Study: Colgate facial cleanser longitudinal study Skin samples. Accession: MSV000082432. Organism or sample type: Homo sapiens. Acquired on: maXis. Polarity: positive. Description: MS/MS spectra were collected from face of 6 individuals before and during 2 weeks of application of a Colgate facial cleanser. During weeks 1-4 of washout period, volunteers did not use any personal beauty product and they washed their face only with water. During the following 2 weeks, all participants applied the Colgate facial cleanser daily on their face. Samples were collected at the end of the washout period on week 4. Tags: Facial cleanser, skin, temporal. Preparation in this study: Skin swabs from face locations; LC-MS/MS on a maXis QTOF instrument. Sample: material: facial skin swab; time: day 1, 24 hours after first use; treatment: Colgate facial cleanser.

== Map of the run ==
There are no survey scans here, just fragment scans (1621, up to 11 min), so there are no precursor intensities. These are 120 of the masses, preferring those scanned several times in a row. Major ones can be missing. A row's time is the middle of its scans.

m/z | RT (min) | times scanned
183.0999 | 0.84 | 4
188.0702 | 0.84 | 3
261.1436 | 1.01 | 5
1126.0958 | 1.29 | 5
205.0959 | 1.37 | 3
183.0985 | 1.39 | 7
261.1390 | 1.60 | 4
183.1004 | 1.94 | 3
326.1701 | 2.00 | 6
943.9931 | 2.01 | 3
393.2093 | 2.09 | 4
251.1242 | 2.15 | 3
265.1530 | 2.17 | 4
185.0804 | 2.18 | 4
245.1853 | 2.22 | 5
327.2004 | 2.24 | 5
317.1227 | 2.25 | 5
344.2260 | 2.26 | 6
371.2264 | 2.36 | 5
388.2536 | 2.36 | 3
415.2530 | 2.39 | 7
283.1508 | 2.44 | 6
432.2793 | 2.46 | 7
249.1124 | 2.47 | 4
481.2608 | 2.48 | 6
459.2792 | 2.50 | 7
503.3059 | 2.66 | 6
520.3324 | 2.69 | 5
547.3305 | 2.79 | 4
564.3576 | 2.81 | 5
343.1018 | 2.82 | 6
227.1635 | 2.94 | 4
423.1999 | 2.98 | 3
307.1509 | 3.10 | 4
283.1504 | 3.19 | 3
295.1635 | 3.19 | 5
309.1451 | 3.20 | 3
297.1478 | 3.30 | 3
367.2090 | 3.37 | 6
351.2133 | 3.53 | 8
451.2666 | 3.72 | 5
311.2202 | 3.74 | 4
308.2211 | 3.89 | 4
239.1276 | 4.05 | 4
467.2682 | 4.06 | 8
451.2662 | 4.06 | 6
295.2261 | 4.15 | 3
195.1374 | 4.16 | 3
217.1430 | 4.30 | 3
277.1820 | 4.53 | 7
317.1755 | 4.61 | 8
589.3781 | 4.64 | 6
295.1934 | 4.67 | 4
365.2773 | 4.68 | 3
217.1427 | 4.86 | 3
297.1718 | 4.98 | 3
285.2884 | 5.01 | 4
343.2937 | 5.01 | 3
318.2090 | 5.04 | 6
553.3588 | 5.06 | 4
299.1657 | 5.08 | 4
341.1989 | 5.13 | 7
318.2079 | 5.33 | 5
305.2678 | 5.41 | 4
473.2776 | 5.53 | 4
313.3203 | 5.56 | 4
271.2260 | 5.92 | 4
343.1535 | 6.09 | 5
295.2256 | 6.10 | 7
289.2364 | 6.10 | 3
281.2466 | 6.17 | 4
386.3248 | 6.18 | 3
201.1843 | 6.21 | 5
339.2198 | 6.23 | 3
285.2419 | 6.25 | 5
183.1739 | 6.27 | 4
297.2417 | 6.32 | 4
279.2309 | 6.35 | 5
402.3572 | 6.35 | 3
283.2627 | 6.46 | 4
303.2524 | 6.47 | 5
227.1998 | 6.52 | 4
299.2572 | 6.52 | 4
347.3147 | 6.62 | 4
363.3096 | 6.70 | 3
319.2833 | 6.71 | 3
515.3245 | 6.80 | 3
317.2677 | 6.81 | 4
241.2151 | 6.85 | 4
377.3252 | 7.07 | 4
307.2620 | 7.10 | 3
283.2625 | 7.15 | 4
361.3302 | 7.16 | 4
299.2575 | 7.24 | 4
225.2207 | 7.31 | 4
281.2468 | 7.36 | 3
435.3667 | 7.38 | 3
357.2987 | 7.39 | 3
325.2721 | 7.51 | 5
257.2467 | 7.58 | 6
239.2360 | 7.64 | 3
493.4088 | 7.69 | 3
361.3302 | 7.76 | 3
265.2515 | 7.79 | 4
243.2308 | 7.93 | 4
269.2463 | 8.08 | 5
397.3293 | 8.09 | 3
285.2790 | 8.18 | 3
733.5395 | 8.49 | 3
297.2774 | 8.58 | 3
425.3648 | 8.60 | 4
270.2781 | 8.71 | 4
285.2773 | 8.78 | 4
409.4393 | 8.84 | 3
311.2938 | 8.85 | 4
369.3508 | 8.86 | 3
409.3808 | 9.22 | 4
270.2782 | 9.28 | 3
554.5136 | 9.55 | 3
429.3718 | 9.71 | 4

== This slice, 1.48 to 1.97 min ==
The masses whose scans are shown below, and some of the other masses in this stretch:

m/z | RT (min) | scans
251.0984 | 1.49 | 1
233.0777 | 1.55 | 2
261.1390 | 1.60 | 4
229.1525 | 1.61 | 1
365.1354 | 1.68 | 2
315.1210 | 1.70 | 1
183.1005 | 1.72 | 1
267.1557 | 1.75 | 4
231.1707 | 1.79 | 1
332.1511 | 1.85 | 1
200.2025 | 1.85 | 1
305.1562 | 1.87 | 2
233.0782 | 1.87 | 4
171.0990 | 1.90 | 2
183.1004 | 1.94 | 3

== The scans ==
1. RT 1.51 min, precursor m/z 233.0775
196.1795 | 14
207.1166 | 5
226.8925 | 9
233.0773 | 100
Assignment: Best ion formula, uncertain: C11H14NaO4+. This scan alone may not settle the call.

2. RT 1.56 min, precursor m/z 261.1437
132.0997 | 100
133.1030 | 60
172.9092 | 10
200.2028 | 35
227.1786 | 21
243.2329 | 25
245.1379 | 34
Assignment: Composition C11H21N2O5+; not identified further. This scan alone may not settle the call.

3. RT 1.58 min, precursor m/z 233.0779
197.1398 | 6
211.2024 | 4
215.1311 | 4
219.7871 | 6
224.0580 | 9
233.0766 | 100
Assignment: Best ion formula, uncertain: C11H14NaO4+. This scan alone may not settle the call.

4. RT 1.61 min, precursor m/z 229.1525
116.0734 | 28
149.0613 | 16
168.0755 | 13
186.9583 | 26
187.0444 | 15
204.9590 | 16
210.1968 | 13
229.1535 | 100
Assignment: Best ion formula, uncertain: C11H21N2O3+. This scan alone may not settle the call.

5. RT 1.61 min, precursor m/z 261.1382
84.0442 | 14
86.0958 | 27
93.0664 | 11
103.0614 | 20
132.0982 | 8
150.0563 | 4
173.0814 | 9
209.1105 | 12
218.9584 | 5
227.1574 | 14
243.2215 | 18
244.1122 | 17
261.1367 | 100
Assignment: Precursor loses NH3 to 244.1122. Small ions: 86.0958 C5H12N+, 84.0442 C4H6NO+. Possible markers: 86.0958 (leucine or isoleucine immonium), 84.0442 (glutamate or glutamine fragment). Formula: undetermined. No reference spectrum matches.

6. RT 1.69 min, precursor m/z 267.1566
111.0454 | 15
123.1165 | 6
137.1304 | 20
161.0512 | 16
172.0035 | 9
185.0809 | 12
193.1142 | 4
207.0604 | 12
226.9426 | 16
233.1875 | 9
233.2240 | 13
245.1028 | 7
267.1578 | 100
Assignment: Best ion formula, uncertain: C15H23O4+. This scan alone may not settle the call.

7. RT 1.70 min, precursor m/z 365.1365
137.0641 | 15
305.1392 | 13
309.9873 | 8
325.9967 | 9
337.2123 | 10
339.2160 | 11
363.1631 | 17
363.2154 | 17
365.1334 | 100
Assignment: Composition C20H22NaO5+; not identified further. This ion alone may not settle the call.

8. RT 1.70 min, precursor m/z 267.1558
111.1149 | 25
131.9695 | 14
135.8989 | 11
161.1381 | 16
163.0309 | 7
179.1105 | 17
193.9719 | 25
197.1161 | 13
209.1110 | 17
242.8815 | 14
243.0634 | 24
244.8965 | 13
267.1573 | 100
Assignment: Best ion formula, uncertain: C13H24NaO4+. This scan alone may not settle the call. Much of the strong signal is not assigned to this ion.

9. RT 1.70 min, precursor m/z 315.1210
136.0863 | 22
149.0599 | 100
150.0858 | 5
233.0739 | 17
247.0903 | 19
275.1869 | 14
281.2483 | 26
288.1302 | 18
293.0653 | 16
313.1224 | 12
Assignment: Best ion formula, uncertain: C18H19O5+. This scan alone may not settle the call. Much of the strong signal is not assigned to this ion.

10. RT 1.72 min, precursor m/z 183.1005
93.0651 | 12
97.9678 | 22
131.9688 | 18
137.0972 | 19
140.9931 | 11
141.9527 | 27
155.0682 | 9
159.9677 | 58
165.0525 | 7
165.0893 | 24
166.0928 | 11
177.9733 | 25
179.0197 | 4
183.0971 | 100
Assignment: Precursor loses H2O to 165.0893, C2H4 to 155.0682. Formula: undetermined. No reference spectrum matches.

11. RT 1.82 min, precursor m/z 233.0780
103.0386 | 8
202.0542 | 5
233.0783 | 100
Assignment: Best ion formula, uncertain: C11H14NaO4+. This scan alone may not settle the call. (p = 0.70).
Fragment ions: 103.0386 = C4H7O3+ | 233.0783 = C11H14NaO4+ precursor

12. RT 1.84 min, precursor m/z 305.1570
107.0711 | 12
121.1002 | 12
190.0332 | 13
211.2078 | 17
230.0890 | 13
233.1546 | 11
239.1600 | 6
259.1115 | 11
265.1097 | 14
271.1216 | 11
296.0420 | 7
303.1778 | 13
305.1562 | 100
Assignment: Best ion formula, uncertain: C12H26NaO7+. This ion alone may not settle the call.

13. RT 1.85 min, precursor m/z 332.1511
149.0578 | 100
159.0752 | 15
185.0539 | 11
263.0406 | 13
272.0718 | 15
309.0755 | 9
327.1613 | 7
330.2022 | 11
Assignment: Best ion formula, uncertain: C18H22NO5+. This scan alone may not settle the call. Much of the strong signal is not assigned to this ion.

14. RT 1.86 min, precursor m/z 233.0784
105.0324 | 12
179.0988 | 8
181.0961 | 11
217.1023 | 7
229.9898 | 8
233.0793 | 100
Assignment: Best ion formula, uncertain: C11H14NaO4+.

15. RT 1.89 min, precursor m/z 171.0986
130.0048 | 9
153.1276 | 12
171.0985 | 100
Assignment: Best ion formula, uncertain: C7H16NaO3+. This scan alone may not settle the call.

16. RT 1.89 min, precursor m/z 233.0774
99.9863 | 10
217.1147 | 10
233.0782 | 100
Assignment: Best ion formula, uncertain: C11H14NaO4+. This scan alone may not settle the call.

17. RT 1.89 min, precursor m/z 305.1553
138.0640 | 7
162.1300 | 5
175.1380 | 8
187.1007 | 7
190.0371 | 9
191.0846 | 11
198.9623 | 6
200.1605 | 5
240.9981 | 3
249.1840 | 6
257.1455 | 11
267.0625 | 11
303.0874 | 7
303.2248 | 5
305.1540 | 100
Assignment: Best ion formula, uncertain: C12H26NaO7+. This ion alone may not settle the call.

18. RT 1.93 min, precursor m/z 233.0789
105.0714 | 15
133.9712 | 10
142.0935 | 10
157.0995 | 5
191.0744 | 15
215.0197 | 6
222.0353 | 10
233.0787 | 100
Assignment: Best ion formula, uncertain: C11H14NaO4+. This scan alone may not settle the call.

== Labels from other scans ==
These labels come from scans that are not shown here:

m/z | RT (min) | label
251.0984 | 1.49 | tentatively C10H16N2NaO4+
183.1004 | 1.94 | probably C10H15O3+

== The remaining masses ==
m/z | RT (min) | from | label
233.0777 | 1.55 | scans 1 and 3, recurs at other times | tentatively C11H14NaO4+ (perhaps background, or a peak's tail)
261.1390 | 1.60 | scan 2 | probably C11H21N2O5+
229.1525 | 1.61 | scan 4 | tentatively C11H21N2O3+
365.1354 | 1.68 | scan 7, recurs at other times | probably C20H22NaO5+ (perhaps background, or a peak's tail)
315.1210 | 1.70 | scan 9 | tentatively C18H19O5+ (the spectrum may be mixed)
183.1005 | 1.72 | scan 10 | not assigned
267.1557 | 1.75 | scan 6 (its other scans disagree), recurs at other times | tentatively C15H23O4+ (perhaps background, or a peak's tail)
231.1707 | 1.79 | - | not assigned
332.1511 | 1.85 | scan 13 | tentatively C18H22NO5+ (the spectrum may be mixed)
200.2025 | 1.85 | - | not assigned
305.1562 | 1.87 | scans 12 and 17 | tentatively C12H26NaO7+
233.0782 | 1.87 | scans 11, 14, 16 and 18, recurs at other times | tentatively C11H14NaO4+ (perhaps background, or a peak's tail)
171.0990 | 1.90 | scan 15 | tentatively C7H16NaO3+